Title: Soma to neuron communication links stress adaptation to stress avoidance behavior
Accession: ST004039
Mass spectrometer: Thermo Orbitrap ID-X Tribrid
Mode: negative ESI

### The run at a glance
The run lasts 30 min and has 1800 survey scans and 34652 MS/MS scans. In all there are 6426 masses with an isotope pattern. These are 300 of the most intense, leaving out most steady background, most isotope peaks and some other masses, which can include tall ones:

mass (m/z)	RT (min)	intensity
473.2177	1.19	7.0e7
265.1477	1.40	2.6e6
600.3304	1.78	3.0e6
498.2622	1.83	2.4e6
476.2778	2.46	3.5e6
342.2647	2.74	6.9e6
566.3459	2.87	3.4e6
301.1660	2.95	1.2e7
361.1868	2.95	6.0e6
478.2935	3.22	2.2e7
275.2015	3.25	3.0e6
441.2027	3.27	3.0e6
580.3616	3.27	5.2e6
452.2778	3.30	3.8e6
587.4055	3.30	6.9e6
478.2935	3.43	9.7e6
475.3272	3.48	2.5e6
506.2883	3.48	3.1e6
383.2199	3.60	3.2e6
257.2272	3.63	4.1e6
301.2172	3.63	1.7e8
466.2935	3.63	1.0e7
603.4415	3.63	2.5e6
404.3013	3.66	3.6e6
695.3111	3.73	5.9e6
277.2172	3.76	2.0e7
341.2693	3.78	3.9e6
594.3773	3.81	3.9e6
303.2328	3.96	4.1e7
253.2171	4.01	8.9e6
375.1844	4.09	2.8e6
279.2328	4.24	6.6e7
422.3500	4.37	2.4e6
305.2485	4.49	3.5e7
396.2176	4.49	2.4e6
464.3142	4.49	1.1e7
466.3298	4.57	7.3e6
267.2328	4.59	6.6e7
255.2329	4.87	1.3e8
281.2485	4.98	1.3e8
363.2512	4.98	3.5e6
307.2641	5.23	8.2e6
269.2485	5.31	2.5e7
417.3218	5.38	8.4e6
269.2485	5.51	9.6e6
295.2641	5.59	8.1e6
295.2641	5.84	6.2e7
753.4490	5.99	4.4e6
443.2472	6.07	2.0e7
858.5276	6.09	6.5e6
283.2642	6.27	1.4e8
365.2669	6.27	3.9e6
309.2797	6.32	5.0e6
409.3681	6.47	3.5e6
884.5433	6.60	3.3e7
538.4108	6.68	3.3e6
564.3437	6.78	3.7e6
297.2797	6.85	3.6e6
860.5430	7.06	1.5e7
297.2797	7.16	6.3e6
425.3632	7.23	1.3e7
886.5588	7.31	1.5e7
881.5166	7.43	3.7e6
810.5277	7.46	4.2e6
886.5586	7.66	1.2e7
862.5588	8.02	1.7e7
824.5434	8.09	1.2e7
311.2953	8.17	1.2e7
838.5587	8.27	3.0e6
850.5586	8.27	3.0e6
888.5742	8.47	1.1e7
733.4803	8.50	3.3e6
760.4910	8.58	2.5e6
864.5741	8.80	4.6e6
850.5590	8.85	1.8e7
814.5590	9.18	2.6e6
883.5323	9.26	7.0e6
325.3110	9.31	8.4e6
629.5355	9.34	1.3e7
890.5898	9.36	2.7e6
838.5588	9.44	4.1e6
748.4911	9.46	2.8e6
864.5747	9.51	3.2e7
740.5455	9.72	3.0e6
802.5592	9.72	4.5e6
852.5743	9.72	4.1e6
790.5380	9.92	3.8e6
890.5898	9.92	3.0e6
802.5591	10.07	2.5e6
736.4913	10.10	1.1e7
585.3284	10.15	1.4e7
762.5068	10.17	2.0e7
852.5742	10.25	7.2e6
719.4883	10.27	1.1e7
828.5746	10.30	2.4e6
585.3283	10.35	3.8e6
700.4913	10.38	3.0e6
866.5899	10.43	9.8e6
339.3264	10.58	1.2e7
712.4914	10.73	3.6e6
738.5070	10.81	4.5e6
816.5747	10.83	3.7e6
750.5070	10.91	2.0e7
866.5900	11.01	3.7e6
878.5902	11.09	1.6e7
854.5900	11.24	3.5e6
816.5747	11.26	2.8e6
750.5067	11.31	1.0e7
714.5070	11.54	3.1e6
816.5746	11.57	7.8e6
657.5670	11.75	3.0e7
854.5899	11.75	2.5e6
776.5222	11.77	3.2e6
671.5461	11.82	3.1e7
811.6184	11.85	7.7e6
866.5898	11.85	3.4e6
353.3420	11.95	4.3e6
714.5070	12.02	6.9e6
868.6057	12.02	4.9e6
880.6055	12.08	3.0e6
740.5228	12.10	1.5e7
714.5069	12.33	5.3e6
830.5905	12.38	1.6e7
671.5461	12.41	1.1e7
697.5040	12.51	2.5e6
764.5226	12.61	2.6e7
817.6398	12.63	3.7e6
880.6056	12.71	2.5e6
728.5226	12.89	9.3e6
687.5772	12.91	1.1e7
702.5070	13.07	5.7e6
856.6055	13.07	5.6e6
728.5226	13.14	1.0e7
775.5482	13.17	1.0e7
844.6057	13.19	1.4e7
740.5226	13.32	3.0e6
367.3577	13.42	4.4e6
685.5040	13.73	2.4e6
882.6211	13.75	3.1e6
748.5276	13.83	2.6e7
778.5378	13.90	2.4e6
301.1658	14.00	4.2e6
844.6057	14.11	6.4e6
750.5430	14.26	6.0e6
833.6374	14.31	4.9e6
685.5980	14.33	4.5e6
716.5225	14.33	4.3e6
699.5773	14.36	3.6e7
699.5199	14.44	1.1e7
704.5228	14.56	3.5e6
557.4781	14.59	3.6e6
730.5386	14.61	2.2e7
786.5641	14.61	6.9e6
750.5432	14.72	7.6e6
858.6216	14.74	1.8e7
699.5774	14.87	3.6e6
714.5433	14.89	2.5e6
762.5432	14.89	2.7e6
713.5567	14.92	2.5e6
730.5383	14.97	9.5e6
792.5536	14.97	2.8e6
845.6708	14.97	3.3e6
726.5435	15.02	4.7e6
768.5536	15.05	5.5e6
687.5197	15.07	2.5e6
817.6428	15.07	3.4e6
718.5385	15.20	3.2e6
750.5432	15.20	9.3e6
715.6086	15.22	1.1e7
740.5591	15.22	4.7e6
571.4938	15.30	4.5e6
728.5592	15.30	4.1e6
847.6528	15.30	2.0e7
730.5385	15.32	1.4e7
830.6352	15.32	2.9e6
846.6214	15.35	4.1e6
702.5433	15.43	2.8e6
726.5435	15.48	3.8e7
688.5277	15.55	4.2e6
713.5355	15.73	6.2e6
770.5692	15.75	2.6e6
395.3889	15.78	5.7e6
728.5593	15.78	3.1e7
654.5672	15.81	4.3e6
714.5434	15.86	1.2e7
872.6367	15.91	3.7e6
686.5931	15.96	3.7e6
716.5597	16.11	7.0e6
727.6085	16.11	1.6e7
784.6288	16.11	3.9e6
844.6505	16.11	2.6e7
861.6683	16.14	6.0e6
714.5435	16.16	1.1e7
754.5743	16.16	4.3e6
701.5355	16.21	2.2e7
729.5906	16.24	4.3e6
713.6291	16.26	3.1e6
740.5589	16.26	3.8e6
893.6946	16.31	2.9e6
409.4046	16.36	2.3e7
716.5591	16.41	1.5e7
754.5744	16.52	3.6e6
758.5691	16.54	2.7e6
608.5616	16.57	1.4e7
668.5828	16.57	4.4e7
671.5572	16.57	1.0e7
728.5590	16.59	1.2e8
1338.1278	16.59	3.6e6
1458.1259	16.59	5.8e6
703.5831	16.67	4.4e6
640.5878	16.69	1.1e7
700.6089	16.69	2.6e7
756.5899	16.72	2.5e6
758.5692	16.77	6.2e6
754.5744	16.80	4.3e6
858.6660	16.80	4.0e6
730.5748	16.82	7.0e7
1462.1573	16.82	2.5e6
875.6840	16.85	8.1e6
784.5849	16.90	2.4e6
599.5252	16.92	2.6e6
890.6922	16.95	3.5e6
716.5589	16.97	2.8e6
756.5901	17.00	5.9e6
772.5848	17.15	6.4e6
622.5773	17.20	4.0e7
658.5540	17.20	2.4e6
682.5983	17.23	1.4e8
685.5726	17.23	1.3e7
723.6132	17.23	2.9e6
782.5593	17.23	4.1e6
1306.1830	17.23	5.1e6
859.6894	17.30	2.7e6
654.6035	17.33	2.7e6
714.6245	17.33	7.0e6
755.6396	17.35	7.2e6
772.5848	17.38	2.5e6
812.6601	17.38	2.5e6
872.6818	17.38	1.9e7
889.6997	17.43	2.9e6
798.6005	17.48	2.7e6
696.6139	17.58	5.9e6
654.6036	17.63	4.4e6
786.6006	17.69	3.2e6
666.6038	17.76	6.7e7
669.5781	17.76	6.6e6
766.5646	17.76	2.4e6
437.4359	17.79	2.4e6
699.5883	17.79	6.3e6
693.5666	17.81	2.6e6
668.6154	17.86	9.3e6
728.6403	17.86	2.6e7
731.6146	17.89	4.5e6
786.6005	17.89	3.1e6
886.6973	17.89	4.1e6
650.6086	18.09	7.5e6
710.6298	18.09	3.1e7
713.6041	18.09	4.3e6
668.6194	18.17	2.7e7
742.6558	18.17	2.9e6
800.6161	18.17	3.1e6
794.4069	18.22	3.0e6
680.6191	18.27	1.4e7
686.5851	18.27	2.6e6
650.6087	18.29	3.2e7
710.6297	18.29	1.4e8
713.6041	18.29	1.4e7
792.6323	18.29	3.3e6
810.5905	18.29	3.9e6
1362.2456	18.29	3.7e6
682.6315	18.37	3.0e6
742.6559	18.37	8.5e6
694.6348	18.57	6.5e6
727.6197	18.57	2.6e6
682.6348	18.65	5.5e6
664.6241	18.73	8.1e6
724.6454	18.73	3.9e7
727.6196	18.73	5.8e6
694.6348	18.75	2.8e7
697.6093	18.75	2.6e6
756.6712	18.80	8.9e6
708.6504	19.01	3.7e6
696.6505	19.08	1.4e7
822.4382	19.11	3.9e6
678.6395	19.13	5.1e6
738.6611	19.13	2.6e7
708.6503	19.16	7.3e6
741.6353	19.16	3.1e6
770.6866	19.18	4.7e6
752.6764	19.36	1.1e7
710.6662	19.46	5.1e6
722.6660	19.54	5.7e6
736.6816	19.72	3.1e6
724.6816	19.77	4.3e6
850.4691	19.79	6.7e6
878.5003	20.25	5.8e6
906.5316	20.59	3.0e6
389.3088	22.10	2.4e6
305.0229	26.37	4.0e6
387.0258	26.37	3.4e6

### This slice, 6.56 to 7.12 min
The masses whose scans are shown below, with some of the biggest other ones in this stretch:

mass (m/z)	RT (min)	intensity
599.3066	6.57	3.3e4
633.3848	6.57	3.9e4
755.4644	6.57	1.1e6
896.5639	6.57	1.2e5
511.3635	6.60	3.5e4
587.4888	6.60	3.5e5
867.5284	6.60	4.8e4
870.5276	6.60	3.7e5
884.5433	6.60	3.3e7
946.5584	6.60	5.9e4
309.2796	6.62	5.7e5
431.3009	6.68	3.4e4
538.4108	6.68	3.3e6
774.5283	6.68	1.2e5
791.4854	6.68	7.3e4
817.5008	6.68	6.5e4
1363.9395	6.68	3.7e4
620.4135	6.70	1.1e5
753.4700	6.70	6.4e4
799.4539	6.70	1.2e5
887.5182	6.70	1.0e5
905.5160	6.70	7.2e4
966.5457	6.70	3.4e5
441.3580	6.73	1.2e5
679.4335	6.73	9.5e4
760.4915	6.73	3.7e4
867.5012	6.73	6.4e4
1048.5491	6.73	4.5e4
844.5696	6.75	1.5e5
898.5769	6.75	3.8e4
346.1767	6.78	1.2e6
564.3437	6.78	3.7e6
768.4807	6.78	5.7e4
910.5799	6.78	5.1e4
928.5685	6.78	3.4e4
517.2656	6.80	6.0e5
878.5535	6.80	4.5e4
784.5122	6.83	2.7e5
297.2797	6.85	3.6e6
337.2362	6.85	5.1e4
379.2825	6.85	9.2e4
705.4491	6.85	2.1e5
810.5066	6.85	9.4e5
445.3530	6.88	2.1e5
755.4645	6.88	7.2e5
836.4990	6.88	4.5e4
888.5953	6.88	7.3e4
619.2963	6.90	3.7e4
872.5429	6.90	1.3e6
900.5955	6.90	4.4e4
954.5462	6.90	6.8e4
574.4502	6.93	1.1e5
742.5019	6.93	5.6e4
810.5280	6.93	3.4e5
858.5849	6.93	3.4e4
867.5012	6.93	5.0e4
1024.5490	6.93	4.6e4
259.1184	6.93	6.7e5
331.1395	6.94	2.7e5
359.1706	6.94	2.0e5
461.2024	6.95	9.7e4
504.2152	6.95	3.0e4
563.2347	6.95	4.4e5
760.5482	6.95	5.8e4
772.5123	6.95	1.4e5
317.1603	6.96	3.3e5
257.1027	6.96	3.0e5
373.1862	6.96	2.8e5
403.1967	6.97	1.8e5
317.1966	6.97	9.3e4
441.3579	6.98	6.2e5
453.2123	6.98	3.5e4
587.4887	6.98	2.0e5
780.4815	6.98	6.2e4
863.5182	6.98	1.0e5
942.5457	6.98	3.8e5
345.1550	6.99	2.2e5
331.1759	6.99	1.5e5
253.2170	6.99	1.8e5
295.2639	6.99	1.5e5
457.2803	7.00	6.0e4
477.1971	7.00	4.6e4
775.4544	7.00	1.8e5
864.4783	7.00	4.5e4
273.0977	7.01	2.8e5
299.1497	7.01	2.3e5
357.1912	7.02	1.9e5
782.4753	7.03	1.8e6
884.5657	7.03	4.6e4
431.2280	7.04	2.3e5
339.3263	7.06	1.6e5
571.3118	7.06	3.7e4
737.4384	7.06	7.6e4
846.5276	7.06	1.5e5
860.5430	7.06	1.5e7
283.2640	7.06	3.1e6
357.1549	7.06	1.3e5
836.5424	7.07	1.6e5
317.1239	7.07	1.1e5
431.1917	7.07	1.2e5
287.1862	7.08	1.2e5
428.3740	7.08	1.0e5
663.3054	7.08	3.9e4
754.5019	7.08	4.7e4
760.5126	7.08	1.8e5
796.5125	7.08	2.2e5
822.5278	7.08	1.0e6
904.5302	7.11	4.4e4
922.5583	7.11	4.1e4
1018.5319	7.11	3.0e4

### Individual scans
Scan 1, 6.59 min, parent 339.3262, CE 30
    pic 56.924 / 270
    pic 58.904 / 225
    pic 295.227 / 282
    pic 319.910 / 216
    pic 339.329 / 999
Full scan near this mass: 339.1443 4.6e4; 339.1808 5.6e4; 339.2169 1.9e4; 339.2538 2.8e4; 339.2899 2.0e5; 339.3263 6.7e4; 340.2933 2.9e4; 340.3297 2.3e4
Best ion formula, uncertain: C22H43O2-. A better scan would help confirm this. The spectrum may be mixed.

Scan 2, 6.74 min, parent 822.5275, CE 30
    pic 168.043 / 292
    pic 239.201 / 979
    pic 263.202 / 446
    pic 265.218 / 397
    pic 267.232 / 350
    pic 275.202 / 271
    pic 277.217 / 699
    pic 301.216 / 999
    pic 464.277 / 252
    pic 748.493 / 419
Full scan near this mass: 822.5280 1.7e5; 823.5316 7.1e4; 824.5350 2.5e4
[M+CH3COO]- of PC 35:6, C43H74NO8P (rule-based lipid annotation).
Peak formulas, by exact mass:
168.043: C4H11NO4P-
239.201: C15H27O2-
263.202: C17H27O2-
265.218: C17H29O2-
267.232: C17H31O2-
275.202: C18H27O2-
277.217: C18H29O2-
464.277: C22H43NO7P-
748.493: C42H71NO8P-

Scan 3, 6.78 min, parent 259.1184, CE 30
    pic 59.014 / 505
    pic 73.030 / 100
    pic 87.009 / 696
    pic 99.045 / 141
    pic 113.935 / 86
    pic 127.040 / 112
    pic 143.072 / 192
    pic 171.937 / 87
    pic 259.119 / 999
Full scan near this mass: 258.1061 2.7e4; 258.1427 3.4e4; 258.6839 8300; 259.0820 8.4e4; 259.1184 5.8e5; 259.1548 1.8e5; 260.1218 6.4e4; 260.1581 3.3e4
Composition C12H19O6-; not identified further. (p = 1.00).
Peak formulas, by exact mass:
59.014: C2H3O2-
73.030: C3H5O2-
87.009: C3H3O3-
99.045: C5H7O2-
127.040: C6H7O3-
143.072: C7H11O3-
259.119: C12H19O6- (precursor)

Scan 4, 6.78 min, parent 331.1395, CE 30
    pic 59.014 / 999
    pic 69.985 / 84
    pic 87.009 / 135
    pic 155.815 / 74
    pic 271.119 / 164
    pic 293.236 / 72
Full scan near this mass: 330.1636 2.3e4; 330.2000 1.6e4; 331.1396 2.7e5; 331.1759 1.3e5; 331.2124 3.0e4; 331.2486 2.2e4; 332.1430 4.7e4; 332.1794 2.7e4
Composition C15H23O8-; not identified further. (p = 0.99).
Peak formulas, by exact mass:
59.014: C2H3O2-
87.009: C3H3O3-
271.119: C13H19O6-

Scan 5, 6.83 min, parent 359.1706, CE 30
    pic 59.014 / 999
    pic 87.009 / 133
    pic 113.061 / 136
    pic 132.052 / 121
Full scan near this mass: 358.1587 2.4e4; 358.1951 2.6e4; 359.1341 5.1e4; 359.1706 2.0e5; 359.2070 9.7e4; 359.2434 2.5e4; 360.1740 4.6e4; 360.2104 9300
Composition C17H27O8-; not identified further. (p = 0.98).
Peak formulas, by exact mass:
59.014: C2H3O2-
87.009: C3H3O3-
113.061: C6H9O2-

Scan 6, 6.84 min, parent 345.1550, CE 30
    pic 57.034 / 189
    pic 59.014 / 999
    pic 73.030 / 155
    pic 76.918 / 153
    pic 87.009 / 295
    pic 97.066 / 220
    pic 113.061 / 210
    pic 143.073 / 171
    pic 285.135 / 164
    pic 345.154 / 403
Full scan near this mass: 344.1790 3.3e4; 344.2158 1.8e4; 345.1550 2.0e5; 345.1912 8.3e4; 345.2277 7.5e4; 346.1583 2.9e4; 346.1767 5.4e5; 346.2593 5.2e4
Composition C16H25O8-; not identified further. (p = 0.97).
Peak formulas, by exact mass:
57.034: C3H5O-
59.014: C2H3O2-
73.030: C3H5O2-
87.009: C3H3O3-
97.066: C6H9O-
113.061: C6H9O2-
285.135: C14H21O6-
345.154: C16H25O8- (precursor)

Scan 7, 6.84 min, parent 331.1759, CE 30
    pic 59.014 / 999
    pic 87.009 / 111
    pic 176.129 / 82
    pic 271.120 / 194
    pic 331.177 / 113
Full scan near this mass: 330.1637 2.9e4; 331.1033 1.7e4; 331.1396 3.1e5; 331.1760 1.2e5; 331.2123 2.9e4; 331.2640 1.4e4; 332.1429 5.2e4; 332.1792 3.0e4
Composition C16H27O7-; not identified further. (p = 0.98).
Peak formulas, by exact mass:
59.014: C2H3O2-
87.009: C3H3O3-
331.177: C16H27O7- (precursor)

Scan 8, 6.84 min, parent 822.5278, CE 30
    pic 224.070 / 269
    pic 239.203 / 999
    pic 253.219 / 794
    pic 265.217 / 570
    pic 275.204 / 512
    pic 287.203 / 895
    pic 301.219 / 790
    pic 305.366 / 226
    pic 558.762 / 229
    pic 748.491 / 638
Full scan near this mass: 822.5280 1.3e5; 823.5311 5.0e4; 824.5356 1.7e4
Lipid: PC 16:1_19:5 (C43H74NO8P, [M+CH3COO]-).
Peak formulas, by exact mass:
239.203: C15H27O2-
265.217: C17H29O2-
748.491: C42H71NO8P-

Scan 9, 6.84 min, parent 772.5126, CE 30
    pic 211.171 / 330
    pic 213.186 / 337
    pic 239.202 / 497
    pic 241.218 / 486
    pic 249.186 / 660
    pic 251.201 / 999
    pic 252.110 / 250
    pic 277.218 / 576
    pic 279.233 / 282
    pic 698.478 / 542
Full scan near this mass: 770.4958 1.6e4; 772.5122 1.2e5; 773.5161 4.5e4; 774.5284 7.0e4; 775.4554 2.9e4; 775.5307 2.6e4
PC 31:3, C39H72NO8P, [M+CH3COO]-; phosphatidylcholine by its class-specific fragments.
Peak formulas, by exact mass:
211.171: C13H23O2-
213.186: C13H25O2-
239.202: C15H27O2-
241.218: C15H29O2-
249.186: C16H25O2-
251.201: C16H27O2-
279.233: C18H31O2-

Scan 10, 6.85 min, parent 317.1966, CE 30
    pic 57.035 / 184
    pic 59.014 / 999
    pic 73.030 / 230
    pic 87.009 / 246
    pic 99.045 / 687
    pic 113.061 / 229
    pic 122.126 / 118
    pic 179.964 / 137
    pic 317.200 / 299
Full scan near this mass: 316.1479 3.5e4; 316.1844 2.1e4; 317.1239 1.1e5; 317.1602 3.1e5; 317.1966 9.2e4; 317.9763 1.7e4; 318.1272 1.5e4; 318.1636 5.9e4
Composition C16H29O6-; not identified further. (p = 0.98).
Peak formulas, by exact mass:
57.035: C3H5O-
59.014: C2H3O2-
73.030: C3H5O2-
87.009: C3H3O3-
99.045: C5H7O2-
113.061: C6H9O2-
317.200: C16H29O6- (precursor)

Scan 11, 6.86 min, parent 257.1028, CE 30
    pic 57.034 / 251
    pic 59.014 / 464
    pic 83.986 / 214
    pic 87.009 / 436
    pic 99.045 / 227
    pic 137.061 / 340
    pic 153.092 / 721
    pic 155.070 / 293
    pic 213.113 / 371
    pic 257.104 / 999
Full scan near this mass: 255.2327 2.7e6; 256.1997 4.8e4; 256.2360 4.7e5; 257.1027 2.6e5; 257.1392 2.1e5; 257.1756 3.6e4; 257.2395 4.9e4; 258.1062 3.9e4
Composition C12H17O6-; not identified further. (p = 0.99).
Peak formulas, by exact mass:
57.034: C3H5O-
59.014: C2H3O2-
83.986: C3O3-•
87.009: C3H3O3-
99.045: C5H7O2-
137.061: C8H9O2-
153.092: C9H13O2-
213.113: C11H17O4-
257.104: C12H17O6- (precursor)

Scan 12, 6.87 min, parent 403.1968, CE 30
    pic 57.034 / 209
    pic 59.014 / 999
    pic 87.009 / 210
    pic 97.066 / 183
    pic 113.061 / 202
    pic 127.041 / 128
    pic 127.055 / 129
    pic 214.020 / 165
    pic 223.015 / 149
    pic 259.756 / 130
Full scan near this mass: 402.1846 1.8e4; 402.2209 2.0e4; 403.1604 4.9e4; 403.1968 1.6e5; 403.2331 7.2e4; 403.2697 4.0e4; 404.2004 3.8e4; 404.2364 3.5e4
Composition C19H31O9-; not identified further. (p = 0.96).
Peak formulas, by exact mass:
57.034: C3H5O-
59.014: C2H3O2-
87.009: C3H3O3-
97.066: C6H9O-
113.061: C6H9O2-
127.041: C6H7O3-
127.055: C10H7-

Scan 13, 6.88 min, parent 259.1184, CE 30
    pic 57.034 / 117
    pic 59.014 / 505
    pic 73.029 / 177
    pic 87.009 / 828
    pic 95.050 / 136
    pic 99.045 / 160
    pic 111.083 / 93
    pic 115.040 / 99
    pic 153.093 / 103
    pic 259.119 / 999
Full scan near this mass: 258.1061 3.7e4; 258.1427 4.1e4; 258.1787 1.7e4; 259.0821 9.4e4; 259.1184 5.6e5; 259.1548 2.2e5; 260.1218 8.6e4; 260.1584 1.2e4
Composition C12H19O6-; not identified further. (p = 1.00).
Peak formulas, by exact mass:
57.034: C3H5O-
59.014: C2H3O2-
73.029: C3H5O2-
87.009: C3H3O3-
95.050: C6H7O-
99.045: C5H7O2-
115.040: C5H7O3-
259.119: C12H19O6- (precursor)

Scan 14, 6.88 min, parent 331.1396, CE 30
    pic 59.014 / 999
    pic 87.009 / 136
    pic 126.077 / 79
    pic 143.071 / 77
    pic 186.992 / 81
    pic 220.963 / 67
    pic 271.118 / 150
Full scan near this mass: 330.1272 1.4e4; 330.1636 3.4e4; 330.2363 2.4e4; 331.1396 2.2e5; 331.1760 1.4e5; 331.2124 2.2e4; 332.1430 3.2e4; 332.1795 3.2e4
Composition C15H23O8-; not identified further. (p = 0.99).
Peak formulas, by exact mass:
59.014: C2H3O2-
87.009: C3H3O3-
143.071: C7H11O3-
271.118: C13H19O6-

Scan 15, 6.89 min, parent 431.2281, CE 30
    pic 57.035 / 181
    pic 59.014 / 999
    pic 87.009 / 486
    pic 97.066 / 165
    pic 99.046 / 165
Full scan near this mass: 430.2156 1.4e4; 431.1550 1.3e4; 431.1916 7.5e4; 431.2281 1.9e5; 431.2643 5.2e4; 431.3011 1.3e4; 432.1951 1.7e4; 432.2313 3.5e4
Composition C21H35O9-; not identified further. (p = 1.00).
Peak formulas, by exact mass:
57.035: C3H5O-
59.014: C2H3O2-
87.009: C3H3O3-
97.066: C6H9O-
99.046: C5H7O2-

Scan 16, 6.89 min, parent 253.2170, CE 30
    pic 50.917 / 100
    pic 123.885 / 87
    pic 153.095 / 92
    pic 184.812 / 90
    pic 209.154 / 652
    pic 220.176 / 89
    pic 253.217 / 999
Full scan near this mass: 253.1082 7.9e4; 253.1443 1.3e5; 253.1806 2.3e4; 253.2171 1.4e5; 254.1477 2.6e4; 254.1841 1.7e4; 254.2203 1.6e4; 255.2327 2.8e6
Composition C16H29O2-; not identified further. (p = 0.95).
Peak formulas, by exact mass:
209.154: C13H21O2-
253.217: C16H29O2- (precursor)

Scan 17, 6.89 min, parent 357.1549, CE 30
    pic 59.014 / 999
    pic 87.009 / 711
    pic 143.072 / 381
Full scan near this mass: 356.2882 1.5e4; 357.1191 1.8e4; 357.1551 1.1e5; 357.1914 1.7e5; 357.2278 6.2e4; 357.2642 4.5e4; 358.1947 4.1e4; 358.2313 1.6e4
Composition C17H25O8-; not identified further. (p = 0.96).
Peak formulas, by exact mass:
59.014: C2H3O2-
87.009: C3H3O3-
143.072: C7H11O3-

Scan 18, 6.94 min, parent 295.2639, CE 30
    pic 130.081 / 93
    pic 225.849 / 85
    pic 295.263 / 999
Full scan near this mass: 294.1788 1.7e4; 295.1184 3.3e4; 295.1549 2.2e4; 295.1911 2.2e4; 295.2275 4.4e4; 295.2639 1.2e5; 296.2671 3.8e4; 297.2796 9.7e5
Best ion formula, uncertain: C19H35O2-. A better scan would help confirm this.

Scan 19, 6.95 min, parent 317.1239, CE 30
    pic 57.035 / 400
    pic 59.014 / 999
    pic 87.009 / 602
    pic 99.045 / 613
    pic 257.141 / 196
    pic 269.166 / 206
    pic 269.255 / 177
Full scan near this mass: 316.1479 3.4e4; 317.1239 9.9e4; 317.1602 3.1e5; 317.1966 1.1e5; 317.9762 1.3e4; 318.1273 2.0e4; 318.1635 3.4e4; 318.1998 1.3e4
Best ion formula, uncertain: C14H21O8-. (p = 0.57) The spectrum may be mixed.
Peak formulas, by exact mass:
57.035: C3H5O-
59.014: C2H3O2-
87.009: C3H3O3-
99.045: C5H7O2-

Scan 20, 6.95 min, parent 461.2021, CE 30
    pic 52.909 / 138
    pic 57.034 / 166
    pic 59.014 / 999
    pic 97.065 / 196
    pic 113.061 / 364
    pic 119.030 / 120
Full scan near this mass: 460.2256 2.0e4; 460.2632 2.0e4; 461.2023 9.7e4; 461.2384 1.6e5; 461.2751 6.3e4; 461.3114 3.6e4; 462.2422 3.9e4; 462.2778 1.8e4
Composition C21H33O11-; not identified further. A better scan would help confirm this. (p = 0.97) The spectrum may be mixed.
Peak formulas, by exact mass:
57.034: C3H5O-
59.014: C2H3O2-
97.065: C6H9O-
113.061: C6H9O2-

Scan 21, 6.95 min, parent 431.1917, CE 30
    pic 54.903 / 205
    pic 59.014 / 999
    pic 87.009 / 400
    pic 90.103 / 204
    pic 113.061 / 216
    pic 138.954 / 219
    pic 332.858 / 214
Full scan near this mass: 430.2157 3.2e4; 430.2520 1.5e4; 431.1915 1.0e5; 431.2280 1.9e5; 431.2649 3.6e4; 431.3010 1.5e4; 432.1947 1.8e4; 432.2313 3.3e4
Best ion formula, uncertain: C20H31O10-. (p = 0.61) The spectrum may be mixed.
Peak formulas, by exact mass:
59.014: C2H3O2-
87.009: C3H3O3-
113.061: C6H9O2-

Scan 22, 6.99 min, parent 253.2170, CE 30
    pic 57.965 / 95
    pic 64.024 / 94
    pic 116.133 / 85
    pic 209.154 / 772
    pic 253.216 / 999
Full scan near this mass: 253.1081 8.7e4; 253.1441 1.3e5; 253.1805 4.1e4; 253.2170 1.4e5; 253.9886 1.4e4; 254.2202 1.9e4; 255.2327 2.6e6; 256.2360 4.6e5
Composition C16H29O2-; not identified further. (p = 1.00).
Peak formulas, by exact mass:
209.154: C13H21O2-
253.216: C16H29O2- (precursor)

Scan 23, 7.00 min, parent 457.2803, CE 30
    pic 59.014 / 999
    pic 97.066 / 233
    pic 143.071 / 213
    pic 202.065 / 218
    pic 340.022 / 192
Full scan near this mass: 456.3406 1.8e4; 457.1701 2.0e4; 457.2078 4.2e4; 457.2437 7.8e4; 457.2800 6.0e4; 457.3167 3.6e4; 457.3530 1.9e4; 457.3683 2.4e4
Best ion formula, uncertain: C24H41O8-. (p = 0.53) The spectrum may be mixed.
Peak formulas, by exact mass:
59.014: C2H3O2-
97.066: C6H9O-
143.071: C7H11O3-

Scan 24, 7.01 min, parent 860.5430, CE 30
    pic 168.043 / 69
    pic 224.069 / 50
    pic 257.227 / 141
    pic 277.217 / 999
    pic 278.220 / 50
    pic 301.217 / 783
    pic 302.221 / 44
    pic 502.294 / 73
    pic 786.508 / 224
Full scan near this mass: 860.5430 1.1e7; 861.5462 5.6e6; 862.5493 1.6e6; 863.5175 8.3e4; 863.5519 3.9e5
[M+CH3COO]- of PC 18:3_20:5, C46H76NO8P (rule-based lipid annotation).
Peak formulas, by exact mass:
168.043: C4H11NO4P-
224.069: C7H15NO5P-
257.227: C19H29-
277.217: C18H29O2-
301.217: C20H29O2-
502.294: C25H45NO7P-
786.508: C45H73NO8P-

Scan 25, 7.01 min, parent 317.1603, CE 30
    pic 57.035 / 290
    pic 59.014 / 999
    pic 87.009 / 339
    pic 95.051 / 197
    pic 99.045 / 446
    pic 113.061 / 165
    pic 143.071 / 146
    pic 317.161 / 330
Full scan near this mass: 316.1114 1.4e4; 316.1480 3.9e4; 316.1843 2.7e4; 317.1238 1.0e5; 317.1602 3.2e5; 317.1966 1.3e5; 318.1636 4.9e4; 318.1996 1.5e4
Composition C15H25O7-; not identified further. (p = 0.92).
Peak formulas, by exact mass:
57.035: C3H5O-
59.014: C2H3O2-
87.009: C3H3O3-
95.051: C6H7O-
99.045: C5H7O2-
113.061: C6H9O2-
143.071: C7H11O3-
317.161: C15H25O7- (precursor)

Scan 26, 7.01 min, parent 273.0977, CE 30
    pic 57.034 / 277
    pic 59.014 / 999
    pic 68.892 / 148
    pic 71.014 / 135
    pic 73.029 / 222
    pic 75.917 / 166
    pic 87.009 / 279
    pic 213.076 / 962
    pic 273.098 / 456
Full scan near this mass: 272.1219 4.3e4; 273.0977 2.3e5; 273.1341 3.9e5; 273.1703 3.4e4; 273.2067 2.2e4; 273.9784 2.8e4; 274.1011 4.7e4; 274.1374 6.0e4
Composition C12H17O7-; not identified further. (p = 0.99).
Peak formulas, by exact mass:
57.034: C3H5O-
59.014: C2H3O2-
71.014: C3H3O2-
73.029: C3H5O2-
87.009: C3H3O3-
213.076: C10H13O5-
273.098: C12H17O7- (precursor)

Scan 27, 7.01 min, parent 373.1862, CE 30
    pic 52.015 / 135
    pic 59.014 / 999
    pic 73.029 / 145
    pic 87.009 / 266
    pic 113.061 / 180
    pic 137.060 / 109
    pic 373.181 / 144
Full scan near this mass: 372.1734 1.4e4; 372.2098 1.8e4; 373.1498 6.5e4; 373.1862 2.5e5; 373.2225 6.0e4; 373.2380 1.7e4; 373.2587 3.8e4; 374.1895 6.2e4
Composition C18H29O8-; not identified further. (p = 0.98).
Peak formulas, by exact mass:
59.014: C2H3O2-
73.029: C3H5O2-
87.009: C3H3O3-
113.061: C6H9O2-
137.060: C8H9O2-

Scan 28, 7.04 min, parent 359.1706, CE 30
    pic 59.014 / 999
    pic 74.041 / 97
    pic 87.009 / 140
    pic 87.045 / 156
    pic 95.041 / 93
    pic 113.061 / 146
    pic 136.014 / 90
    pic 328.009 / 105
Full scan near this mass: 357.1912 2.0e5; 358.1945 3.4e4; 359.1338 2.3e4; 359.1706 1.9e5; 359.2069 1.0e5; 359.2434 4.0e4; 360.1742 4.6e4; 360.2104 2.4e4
Composition C17H27O8-; not identified further. (p = 0.99).
Peak formulas, by exact mass:
59.014: C2H3O2-
87.009: C3H3O3-
87.045: C4H7O2-
113.061: C6H9O2-

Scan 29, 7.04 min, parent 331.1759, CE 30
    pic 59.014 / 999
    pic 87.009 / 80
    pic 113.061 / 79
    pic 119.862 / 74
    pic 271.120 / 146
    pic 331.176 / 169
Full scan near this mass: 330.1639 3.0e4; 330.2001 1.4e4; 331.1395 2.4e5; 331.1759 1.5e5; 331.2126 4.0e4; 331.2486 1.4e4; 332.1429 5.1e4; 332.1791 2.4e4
Composition C16H27O7-; not identified further. (p = 0.98).
Peak formulas, by exact mass:
59.014: C2H3O2-
87.009: C3H3O3-
113.061: C6H9O2-
331.176: C16H27O7- (precursor)

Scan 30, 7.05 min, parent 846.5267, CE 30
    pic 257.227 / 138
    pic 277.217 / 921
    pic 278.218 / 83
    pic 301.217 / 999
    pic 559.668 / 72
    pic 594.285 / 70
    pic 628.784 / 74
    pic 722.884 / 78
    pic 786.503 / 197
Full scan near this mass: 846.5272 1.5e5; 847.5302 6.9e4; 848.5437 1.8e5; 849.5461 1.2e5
Appears at about the same time as scan 24, and together they fit one molecule, C46H76NO8P, as [M+CH3COO]- there and [M+HCOO]- here. The ion is then C47H77NO10P-.
Peak formulas, by exact mass:
257.227: C19H29-
277.217: C18H29O2-
301.217: C20H29O2-
594.285: C30H45NO9P-

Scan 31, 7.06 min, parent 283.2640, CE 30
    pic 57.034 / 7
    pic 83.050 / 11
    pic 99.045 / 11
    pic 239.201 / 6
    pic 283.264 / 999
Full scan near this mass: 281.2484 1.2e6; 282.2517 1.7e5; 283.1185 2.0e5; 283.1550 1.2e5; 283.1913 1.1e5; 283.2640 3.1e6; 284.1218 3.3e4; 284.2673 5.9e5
Composition C18H35O2-; not identified further. (p = 1.00). Class: Fatty Acyls. Possibly formed in the source.
Peak formulas, by exact mass:
57.034: C3H5O-
83.050: C5H7O-
99.045: C5H7O2-
239.201: C15H27O2-
283.264: C18H35O2- (precursor)

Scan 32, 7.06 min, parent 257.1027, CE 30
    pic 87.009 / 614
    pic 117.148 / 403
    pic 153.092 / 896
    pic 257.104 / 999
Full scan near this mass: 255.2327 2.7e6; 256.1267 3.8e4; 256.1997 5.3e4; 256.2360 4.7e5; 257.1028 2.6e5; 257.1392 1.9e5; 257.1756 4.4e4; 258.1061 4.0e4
Composition C12H17O6-; not identified further. (p = 0.95).
Peak formulas, by exact mass:
87.009: C3H3O3-
153.092: C9H13O2-
257.104: C12H17O6- (precursor)

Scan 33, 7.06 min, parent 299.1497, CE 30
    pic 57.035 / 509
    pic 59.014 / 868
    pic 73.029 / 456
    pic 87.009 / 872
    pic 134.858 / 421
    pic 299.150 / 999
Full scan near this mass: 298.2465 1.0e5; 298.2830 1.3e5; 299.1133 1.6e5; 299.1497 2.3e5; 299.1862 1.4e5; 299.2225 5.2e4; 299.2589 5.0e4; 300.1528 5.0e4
Composition C15H23O6-; not identified further. (p = 0.91).
Peak formulas, by exact mass:
57.035: C3H5O-
59.014: C2H3O2-
73.029: C3H5O2-
87.009: C3H3O3-
299.150: C15H23O6- (precursor)

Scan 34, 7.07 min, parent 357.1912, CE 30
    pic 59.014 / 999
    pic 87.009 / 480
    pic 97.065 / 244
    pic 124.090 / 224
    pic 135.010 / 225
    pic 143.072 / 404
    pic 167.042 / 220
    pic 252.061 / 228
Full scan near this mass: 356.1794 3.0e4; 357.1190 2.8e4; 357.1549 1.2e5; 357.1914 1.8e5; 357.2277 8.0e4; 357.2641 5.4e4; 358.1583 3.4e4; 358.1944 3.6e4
Composition C18H29O7-; not identified further. (p = 0.99).
Peak formulas, by exact mass:
59.014: C2H3O2-
87.009: C3H3O3-
97.065: C6H9O-
143.072: C7H11O3-

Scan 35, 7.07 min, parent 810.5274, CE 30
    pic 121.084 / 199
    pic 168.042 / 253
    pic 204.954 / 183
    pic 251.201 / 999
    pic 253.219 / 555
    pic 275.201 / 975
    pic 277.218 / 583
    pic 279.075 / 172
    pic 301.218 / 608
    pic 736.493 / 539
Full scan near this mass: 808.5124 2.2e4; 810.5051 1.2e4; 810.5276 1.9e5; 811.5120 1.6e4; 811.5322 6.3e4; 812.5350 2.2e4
Fragments are those of a phosphatidylcholine. Mass fits PC 16:2_18:3, C42H74NO8P, as [M+CH3COO]-. Double-bond positions are not determined.
Peak formulas, by exact mass:
168.042: C4H11NO4P-
251.201: C16H27O2-
275.201: C18H27O2-
277.218: C18H29O2-
279.075: C13H13NO6-•
301.218: C20H29O2-
736.493: C41H71NO8P-

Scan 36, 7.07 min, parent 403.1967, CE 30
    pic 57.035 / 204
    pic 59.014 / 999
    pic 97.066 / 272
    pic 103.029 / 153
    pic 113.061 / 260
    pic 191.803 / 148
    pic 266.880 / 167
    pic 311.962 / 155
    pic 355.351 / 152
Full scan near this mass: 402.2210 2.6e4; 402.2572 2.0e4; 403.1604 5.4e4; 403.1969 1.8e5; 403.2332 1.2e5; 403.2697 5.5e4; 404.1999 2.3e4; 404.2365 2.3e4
Composition C19H31O9-; not identified further. (p = 0.99).
Peak formulas, by exact mass:
57.035: C3H5O-
59.014: C2H3O2-
97.066: C6H9O-
113.061: C6H9O2-

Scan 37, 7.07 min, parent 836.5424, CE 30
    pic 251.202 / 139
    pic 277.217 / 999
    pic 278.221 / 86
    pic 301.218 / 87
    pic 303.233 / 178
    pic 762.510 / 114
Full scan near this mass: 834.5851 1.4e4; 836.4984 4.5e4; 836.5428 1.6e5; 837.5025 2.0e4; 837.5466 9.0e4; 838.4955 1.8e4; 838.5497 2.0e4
The fragments point to phosphatidylcholine: PC 18:3_18:3, C44H76NO8P, [M+CH3COO]-.
Peak formulas, by exact mass:
251.202: C16H27O2-
277.217: C18H29O2-
301.218: C20H29O2-
303.233: C20H31O2-

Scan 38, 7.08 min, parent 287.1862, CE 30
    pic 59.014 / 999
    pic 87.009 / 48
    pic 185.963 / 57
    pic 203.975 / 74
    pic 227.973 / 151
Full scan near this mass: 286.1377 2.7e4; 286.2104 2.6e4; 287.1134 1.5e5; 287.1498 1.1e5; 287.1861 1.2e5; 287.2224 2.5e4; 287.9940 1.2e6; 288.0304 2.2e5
Composition C15H27O5-; not identified further. Another ion of the same compound would help confirm this. (p = 0.92).
Peak formulas, by exact mass:
59.014: C2H3O2-
87.009: C3H3O3-

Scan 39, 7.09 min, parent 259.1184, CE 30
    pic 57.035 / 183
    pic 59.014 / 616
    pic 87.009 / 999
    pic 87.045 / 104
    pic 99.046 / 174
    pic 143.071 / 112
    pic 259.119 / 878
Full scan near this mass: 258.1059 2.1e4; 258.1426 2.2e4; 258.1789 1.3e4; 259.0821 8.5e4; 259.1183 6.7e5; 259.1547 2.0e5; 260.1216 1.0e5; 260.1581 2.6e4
Composition C12H19O6-; not identified further. (p = 1.00).
Peak formulas, by exact mass:
57.035: C3H5O-
59.014: C2H3O2-
87.009: C3H3O3-
87.045: C4H7O2-
99.046: C5H7O2-
143.071: C7H11O3-
259.119: C12H19O6- (precursor)

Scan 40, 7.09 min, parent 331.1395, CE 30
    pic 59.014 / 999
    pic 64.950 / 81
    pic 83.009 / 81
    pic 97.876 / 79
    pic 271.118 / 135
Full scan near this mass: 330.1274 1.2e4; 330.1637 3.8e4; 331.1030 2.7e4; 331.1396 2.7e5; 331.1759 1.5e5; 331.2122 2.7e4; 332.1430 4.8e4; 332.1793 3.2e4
Composition C15H23O8-; not identified further. (p = 0.97).
Peak formulas, by exact mass:
59.014: C2H3O2-
271.118: C13H19O6-

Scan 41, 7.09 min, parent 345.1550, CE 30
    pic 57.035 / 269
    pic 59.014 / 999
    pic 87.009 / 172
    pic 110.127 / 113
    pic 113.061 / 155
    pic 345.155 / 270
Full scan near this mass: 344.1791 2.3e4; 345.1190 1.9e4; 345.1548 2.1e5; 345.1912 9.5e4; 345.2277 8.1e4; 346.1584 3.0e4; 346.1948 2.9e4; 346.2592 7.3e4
Composition C16H25O8-; not identified further. (p = 0.97).
Peak formulas, by exact mass:
57.035: C3H5O-
59.014: C2H3O2-
87.009: C3H3O3-
113.061: C6H9O2-
345.155: C16H25O8- (precursor)

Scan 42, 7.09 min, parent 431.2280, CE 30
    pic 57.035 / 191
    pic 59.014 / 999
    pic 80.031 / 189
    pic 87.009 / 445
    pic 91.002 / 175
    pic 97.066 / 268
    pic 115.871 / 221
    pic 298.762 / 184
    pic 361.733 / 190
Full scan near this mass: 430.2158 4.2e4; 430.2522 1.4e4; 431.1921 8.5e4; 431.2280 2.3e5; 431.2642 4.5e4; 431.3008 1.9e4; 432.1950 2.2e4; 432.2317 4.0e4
Composition C21H35O9-; not identified further. (p = 1.00).
Peak formulas, by exact mass:
57.035: C3H5O-
59.014: C2H3O2-
87.009: C3H3O3-
97.066: C6H9O-

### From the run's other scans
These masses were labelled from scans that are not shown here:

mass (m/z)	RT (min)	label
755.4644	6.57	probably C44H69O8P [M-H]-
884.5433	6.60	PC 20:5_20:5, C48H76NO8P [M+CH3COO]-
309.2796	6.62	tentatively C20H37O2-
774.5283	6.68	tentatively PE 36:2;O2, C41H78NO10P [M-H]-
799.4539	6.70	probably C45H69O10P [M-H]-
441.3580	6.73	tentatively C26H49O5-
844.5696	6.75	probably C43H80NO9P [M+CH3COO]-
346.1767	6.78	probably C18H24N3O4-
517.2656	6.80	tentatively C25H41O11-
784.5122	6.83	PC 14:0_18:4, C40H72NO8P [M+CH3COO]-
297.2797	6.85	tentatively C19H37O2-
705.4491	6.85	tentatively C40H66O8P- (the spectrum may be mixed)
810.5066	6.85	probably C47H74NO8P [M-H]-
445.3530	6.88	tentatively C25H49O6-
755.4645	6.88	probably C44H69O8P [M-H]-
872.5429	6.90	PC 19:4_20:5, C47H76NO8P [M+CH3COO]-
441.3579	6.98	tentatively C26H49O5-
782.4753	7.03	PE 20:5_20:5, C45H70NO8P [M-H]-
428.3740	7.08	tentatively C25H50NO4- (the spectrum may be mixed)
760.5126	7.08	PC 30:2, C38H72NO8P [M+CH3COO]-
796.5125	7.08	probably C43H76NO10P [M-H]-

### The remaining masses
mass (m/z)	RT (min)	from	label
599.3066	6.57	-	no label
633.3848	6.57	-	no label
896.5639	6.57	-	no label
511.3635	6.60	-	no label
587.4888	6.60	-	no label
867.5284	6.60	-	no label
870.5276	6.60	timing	probably [M+HCOO]- of the molecule that gives 884.5433 (PC 20:5_20:5)
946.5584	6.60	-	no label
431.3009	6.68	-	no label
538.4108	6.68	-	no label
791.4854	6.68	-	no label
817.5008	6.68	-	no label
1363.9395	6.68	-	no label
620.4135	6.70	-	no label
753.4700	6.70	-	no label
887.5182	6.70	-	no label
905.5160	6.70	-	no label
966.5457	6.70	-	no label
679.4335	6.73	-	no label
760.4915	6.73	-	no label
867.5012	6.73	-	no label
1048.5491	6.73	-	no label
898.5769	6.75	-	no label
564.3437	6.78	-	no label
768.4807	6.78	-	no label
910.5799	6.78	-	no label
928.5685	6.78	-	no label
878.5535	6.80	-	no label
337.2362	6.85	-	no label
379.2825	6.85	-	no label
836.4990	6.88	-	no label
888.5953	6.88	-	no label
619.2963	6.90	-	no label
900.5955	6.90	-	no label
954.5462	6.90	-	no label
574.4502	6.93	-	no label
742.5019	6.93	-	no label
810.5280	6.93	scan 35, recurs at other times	PC 16:2_18:3, C42H74NO8P [M+CH3COO]- (perhaps background, or a peak's tail)
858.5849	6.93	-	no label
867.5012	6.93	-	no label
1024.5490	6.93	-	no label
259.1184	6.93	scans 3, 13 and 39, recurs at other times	C12H19O6- (perhaps background, or a peak's tail)
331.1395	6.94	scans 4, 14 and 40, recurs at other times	C15H23O8- (perhaps background, or a peak's tail)
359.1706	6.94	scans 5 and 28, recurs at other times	C17H27O8- (perhaps background, or a peak's tail)
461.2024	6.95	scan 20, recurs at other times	probably C21H33O11- (the spectrum may be mixed) (perhaps background, or a peak's tail)
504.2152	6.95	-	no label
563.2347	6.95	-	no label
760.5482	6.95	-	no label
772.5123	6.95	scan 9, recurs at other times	PC 31:3, C39H72NO8P [M+CH3COO]- (perhaps background, or a peak's tail)
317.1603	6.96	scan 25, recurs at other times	C15H25O7- (perhaps background, or a peak's tail)
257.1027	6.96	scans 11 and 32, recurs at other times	C12H17O6- (perhaps background, or a peak's tail)
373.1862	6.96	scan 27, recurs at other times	C18H29O8- (perhaps background, or a peak's tail)
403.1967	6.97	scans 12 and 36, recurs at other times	C19H31O9- (perhaps background, or a peak's tail)
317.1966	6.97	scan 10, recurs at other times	C16H29O6- (perhaps background, or a peak's tail)
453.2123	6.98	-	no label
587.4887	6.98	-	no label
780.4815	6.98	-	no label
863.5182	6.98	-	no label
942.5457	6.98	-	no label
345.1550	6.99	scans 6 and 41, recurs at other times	C16H25O8- (perhaps background, or a peak's tail)
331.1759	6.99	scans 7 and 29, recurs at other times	C16H27O7- (perhaps background, or a peak's tail)
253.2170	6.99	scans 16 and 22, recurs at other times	C16H29O2- (perhaps background, or a peak's tail)
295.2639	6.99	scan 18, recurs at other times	tentatively C19H35O2- (perhaps background, or a peak's tail)
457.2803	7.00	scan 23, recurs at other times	tentatively C24H41O8- (the spectrum may be mixed) (perhaps background, or a peak's tail)
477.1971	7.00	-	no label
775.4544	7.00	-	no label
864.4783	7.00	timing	probably [M-H+CH3COONa]- of the molecule that gives 782.4753 (PE 20:5_20:5)
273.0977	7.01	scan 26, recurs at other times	C12H17O7- (perhaps background, or a peak's tail)
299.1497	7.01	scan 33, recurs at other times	C15H23O6- (perhaps background, or a peak's tail)
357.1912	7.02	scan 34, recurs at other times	C18H29O7- (perhaps background, or a peak's tail)
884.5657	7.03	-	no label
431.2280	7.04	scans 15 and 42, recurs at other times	C21H35O9- (perhaps background, or a peak's tail)
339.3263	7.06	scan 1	tentatively C22H43O2- (the spectrum may be mixed)
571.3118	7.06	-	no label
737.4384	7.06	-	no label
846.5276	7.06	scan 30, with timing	probably [M+HCOO]- of the molecule that gives 860.5430 (PC 18:3_20:5)
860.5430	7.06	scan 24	PC 18:3_20:5, C46H76NO8P [M+CH3COO]-
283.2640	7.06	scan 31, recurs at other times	C18H35O2- (perhaps background, or a peak's tail)
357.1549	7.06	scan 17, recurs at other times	C17H25O8- (perhaps background, or a peak's tail)
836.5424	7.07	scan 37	PC 18:3_18:3, C44H76NO8P [M+CH3COO]-
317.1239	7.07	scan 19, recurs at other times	tentatively C14H21O8- (the spectrum may be mixed) (perhaps background, or a peak's tail)
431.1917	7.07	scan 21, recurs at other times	tentatively C20H31O10- (the spectrum may be mixed) (perhaps background, or a peak's tail)
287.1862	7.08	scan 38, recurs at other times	probably C15H27O5- (perhaps background, or a peak's tail)
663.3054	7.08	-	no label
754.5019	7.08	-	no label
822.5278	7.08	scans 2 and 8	PC 35:6, C43H74NO8P [M+CH3COO]-
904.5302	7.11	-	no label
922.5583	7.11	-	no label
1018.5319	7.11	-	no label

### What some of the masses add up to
- At 6.60 min, 2 masses probably come from one molecule, PC 20:5_20:5 (C48H76NO8P): 884.5433 [M+CH3COO]- and 870.5276 [M+HCOO]-.
- At 7.03 min, 2 masses probably come from one molecule, PE 20:5_20:5 (C45H70NO8P): 782.4753 [M-H]- and 864.4783 [M-H+CH3COONa]-.
- At 7.06 min, 2 masses probably come from one molecule, PC 18:3_20:5 (C46H76NO8P): 860.5430 [M+CH3COO]- and 846.5276 [M+HCOO]-.